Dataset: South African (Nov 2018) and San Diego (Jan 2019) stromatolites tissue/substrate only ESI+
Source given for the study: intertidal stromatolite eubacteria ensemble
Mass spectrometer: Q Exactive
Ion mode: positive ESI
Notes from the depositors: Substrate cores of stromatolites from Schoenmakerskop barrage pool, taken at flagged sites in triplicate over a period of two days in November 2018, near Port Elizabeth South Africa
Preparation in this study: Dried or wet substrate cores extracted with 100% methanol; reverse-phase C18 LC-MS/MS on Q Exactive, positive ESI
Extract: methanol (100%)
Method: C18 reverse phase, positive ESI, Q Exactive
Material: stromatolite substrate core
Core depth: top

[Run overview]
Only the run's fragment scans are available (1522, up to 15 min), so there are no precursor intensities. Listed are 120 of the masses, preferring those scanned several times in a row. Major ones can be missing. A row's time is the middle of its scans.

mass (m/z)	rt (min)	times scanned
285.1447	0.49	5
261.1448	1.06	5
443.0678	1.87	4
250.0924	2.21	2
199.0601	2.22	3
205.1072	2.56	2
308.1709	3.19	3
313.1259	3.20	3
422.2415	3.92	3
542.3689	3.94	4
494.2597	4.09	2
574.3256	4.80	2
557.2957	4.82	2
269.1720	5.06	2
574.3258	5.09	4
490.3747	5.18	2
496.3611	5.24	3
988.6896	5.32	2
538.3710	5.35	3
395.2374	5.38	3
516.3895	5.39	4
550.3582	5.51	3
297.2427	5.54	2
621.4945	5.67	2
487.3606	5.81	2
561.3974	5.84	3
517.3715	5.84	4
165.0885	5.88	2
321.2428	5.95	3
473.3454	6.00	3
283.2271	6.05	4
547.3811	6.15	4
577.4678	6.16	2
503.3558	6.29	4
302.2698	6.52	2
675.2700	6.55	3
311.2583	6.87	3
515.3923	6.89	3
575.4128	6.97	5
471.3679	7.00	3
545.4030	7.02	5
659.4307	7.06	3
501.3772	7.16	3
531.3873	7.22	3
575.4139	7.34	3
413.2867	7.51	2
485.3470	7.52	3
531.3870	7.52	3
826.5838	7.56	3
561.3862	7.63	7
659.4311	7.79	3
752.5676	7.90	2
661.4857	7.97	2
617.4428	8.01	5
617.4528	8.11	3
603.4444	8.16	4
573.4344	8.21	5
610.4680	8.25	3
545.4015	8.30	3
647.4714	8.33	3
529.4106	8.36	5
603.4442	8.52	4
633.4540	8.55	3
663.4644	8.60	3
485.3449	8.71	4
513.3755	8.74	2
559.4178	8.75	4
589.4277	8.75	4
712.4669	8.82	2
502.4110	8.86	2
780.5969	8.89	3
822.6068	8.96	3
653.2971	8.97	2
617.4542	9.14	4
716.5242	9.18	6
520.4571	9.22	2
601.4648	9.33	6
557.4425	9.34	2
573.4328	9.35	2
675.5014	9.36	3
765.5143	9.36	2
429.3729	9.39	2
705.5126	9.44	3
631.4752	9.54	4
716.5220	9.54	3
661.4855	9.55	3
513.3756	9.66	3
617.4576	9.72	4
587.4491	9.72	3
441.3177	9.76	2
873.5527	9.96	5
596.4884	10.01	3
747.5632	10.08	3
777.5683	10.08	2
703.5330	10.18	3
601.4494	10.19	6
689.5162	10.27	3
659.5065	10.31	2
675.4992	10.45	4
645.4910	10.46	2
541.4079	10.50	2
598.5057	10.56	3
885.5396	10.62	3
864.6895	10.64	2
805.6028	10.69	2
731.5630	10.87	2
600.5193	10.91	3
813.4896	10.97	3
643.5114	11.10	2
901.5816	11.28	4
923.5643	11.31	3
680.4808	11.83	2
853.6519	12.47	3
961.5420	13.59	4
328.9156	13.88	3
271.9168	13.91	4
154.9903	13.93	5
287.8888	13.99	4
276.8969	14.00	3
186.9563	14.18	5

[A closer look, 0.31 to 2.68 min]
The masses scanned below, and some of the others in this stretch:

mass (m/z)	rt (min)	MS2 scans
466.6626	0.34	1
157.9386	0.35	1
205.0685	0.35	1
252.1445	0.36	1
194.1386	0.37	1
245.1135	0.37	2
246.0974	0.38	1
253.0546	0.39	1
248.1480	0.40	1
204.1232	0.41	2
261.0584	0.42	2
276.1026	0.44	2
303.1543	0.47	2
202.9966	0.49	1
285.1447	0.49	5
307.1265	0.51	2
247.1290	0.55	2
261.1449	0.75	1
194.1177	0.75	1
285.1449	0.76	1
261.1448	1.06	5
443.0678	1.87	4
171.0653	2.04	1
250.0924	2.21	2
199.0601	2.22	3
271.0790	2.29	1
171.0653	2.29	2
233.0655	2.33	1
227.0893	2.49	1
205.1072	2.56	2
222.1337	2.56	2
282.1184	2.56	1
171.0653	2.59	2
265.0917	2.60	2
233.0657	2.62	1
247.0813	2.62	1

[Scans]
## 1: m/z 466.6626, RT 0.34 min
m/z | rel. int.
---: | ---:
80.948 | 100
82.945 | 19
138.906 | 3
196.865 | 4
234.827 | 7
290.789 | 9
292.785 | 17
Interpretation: Reads as inorganic or metal-containing ion. (p = 0.80)

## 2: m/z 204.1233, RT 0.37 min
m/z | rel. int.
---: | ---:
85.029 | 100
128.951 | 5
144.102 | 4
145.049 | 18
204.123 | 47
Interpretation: Ion formula C9H18NO4+; adduct and structure open. (p = 1.00). Class: Carboxylic acids and derivatives.
Peaks:
- 85.029 = C4H5O2+
- 144.102 = C7H14NO2+
- 145.049 = C6H9O4+
- 204.123 = C9H18NO4+ (precursor)

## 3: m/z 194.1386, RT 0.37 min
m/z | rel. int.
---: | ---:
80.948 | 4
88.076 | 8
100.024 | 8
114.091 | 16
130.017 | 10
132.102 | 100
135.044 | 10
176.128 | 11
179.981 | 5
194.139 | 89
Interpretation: Ion C8H20NO4+, likely [M+H]+ of C8H19NO4; structure open. (p = 0.95). Class: Organonitrogen compounds.
Possible structures for C8H19NO4 [M+H]+ (probability):
- 2-[2-(2-hydroxyethoxy)ethyl-(2-hydroxyethyl)amino]ethanol, OCCOCCN(CCO)CCO: 0.35
- none of these: 0.65
Peaks:
- 88.076 = C4H10NO+
- 114.091 = C6H12NO+
- 132.102 = C6H14NO2+
- 176.128 = C8H18NO3+
- 194.139 = C8H20NO4+ (precursor)

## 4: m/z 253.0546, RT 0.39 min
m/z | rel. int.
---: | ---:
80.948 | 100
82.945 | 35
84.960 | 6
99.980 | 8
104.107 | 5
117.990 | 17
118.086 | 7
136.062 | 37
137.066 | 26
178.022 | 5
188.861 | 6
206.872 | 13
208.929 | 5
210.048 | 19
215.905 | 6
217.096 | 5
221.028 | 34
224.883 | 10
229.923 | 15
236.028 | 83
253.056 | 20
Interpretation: Precursor loses NH3 to 236.028, CH4O to 221.028, HNCO to 210.048. No formula scored well. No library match.

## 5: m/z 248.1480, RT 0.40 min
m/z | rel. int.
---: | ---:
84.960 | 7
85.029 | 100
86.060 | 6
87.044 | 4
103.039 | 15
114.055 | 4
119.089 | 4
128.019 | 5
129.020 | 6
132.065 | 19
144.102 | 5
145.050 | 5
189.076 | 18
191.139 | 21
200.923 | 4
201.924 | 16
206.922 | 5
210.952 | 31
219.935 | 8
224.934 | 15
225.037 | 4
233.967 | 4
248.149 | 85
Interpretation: [M+H]+ of CAR 4:0;O, C11H21NO5 (rule-based lipid annotation).
Peaks:
- 85.029 = C4H5O2+
- 86.060 = C4H8NO+
- 87.044 = C4H7O2+
- 103.039 = C4H7O3+
- 114.055 = C5H8NO2+
- 132.065 = C5H10NO3+
- 144.102 = C7H14NO2+
- 145.050 = C6H9O4+
- 189.076 = C8H13O5+
- 248.149 = C11H22NO5+ (precursor)

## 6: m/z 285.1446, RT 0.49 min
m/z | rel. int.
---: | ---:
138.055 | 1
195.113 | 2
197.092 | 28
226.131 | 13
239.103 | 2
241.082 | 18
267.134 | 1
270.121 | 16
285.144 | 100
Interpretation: Palythene, C13H20N2O5, [M+H]+, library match (level 2). SMILES CC=CNC1=C(OC)C(=NCC(=O)O)CC(O)(CO)C1 Alternative with the same formula: CCC=NC1=C(OC)C(=NCC(=O)O)CC(O)(CO)C1. Belongs to Organic acids and derivatives > Carboxylic acids and derivatives.
Peaks:
- 138.055 = C7H8NO2+
- 195.113 = C10H15N2O2+
- 197.092 = C9H13N2O3+
- 226.131 = C11H18N2O3+•
- 239.103 = C11H15N2O4+
- 241.082 = C10H13N2O5+
- 267.134 = C13H19N2O4+
- 270.121 = C12H18N2O5+•
- 285.144 = C13H21N2O5+ (precursor)

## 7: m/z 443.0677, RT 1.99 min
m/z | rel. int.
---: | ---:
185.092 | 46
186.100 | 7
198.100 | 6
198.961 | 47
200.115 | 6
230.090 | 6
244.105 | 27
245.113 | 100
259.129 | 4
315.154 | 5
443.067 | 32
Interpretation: Tentative formulas, best first: C18H20ClN2O7S+, score 0.10. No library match.

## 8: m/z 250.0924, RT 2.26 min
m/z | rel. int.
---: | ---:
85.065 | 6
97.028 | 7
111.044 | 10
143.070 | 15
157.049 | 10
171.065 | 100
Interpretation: Ion C9H16NO7+, likely [M+NH4]+ of C9H12O7; structure open. (p = 0.99).
Peaks:
- 85.065 = C5H9O+
- 97.028 = C5H5O2+
- 111.044 = C6H7O2+
- 143.070 = C7H11O3+
- 157.049 = C7H9O4+
- 171.065 = C8H11O4+

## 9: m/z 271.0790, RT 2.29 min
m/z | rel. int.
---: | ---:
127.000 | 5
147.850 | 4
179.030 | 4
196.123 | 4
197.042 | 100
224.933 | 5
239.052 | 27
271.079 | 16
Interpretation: Precursor loses CH4O to 239.052. Tentative formulas, best first: C10H16NaO7+, score 0.50; C16H15O2S+, score 0.28. The first would be C10H16O7 as [M+Na]+. If C10H16NaO7+: peaks explained: 239.052 C9H12NaO6+, 197.042 C7H10NaO5+, 127.000 C3H4NaO4+. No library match.

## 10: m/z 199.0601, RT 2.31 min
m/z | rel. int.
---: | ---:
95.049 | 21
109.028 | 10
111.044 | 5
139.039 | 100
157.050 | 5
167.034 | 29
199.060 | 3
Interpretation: Ion formula C9H11O5+; adduct and structure open. (p = 1.00).
Peaks:
- 95.049 = C6H7O+
- 109.028 = C6H5O2+
- 111.044 = C6H7O2+
- 139.039 = C7H7O3+
- 157.050 = C7H9O4+
- 167.034 = C8H7O4+
- 199.060 = C9H11O5+ (precursor)

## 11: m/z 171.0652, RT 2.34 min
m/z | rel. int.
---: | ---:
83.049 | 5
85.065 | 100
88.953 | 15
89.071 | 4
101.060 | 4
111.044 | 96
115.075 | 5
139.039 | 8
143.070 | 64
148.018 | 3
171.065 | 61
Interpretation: Ion formula C8H11O4+; adduct and structure open. Possibly formed in the source. (p = 0.99).
Peaks:
- 83.049 = C5H7O+
- 85.065 = C5H9O+
- 101.060 = C5H9O2+
- 111.044 = C6H7O2+
- 115.075 = C6H11O2+
- 139.039 = C7H7O3+
- 143.070 = C7H11O3+
- 171.065 = C8H11O4+ (precursor)

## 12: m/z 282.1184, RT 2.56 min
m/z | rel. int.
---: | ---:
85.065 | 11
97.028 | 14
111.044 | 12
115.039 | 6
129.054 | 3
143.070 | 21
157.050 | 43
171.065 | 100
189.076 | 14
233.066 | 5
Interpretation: Tentative composition C10H20NO8+. Another ion of the same compound would help confirm this. (p = 0.83).
Peaks:
- 85.065 = C5H9O+
- 97.028 = C5H5O2+
- 111.044 = C6H7O2+
- 115.039 = C5H7O3+
- 143.070 = C7H11O3+
- 157.050 = C7H9O4+
- 171.065 = C8H11O4+
- 189.076 = C8H13O5+
- 233.066 = C9H13O7+

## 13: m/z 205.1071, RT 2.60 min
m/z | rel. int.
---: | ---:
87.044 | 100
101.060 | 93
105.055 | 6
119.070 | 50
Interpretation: Ion C9H17O5+, likely [M+H]+ of C9H16O5; structure open. (p = 0.99).
Peaks:
- 87.044 = C4H7O2+
- 101.060 = C5H9O2+
- 105.055 = C4H9O3+
- 119.070 = C5H11O3+

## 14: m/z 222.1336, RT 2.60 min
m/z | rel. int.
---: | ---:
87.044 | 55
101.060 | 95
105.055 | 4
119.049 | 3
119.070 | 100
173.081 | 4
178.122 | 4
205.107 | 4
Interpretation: Elutes with scan 13, and the two masses fit one molecule, C9H16O5, as [M+H]+ there and [M+NH4]+ here. That would make the ion C9H20NO5+.
Peaks:
- 87.044 = C4H7O2+
- 101.060 = C5H9O2+
- 119.070 = C5H11O3+
- 173.081 = C8H13O4+
- 205.107 = C9H17O5+

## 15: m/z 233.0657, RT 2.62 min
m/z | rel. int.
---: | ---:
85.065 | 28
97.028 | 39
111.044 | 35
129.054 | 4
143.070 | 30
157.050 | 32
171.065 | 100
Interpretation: Ion formula C9H13O7+; adduct and structure open. (p = 0.95).
Peaks:
- 85.065 = C5H9O+
- 97.028 = C5H5O2+
- 111.044 = C6H7O2+
- 143.070 = C7H11O3+
- 157.050 = C7H9O4+
- 171.065 = C8H11O4+

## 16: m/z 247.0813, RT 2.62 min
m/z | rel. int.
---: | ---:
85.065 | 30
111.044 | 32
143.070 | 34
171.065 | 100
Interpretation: Tentative composition C10H15O7+. (p = 0.86).
Possible structures for C10H14O7 [M+H]+ (probability):
- 1-O-acetyl 6-O-methoxycarbonyl hexanedioate, COC(=O)OC(=O)CCCCC(=O)OC(C)=O: 0.27
- CC(=O)OC1COC2C(OCC(=O)O)COC12: 0.11
- CC(=O)OCC1OCOC2C1OC1OCOC12: 0.06
- none of these: 0.56
Peaks:
- 85.065 = C5H9O+
- 111.044 = C6H7O2+
- 143.070 = C7H11O3+
- 171.065 = C8H11O4+

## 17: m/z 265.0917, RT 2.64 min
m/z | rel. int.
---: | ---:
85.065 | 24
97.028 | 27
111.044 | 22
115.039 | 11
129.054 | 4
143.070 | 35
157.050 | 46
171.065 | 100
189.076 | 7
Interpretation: Ion C10H17O8+, likely [M+H]+ of C10H16O8; structure open. (p = 0.94).
Peaks:
- 85.065 = C5H9O+
- 97.028 = C5H5O2+
- 111.044 = C6H7O2+
- 115.039 = C5H7O3+
- 143.070 = C7H11O3+
- 157.050 = C7H9O4+
- 171.065 = C8H11O4+
- 189.076 = C8H13O5+

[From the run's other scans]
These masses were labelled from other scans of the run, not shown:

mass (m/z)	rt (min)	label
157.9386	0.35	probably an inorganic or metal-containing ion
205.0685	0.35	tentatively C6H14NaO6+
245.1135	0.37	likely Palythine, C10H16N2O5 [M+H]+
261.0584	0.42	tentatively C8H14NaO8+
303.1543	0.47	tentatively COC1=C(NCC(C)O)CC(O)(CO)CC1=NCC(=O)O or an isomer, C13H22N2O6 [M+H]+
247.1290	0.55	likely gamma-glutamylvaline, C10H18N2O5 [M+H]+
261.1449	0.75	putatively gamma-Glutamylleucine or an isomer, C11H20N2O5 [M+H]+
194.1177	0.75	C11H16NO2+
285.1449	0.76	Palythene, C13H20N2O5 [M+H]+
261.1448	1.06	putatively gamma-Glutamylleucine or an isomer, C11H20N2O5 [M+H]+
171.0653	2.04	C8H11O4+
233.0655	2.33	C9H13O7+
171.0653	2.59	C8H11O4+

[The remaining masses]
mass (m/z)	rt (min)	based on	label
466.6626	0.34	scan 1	probably an inorganic or metal-containing ion
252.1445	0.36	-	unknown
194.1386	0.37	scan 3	probably C8H19NO4 [M+H]+
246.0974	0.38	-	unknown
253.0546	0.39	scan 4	unknown
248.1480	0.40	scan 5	CAR 4:0;O, C11H21NO5 [M+H]+
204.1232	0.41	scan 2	C9H18NO4+
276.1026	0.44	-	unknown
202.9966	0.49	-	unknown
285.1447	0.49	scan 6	putatively Palythene or an isomer, C13H20N2O5 [M+H]+
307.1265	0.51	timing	probably [M+Na]+ of the molecule that gives 285.1447 (putatively Palythene or an isomer)
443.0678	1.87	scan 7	unknown
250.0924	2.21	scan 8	probably C9H12O7 [M+NH4]+
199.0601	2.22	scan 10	C9H11O5+
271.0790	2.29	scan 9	unknown
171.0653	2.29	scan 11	C8H11O4+
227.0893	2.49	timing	probably [M+Na]+ of the molecule that gives 205.1072 (C9H16O5)
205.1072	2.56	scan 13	probably C9H16O5 [M+H]+
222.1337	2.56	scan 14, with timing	probably [M+NH4]+ of the molecule that gives 205.1072 (C9H16O5)
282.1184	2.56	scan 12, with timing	probably [M+NH4]+ of the molecule that gives 265.0917 (C10H16O8)
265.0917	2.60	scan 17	probably C10H16O8 [M+H]+
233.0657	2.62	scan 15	C9H13O7+
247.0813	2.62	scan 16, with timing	probably [M+H-H2O]+ of the molecule that gives 265.0917 (C10H16O8)

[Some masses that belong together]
- At 0.49 min, 2 masses probably come from one molecule, putatively Palythene or an isomer (C13H20N2O5): 285.1447 [M+H]+ and 307.1265 [M+Na]+.
- At 2.56 min, 3 masses probably come from one molecule, C9H16O5: 205.1072 [M+H]+, 227.0893 [M+Na]+ and 222.1337 [M+NH4]+.
- At 2.60 min, 3 masses probably come from one molecule, C10H16O8: 265.0917 [M+H]+, 282.1184 [M+NH4]+ and 247.0813 [M+H-H2O]+.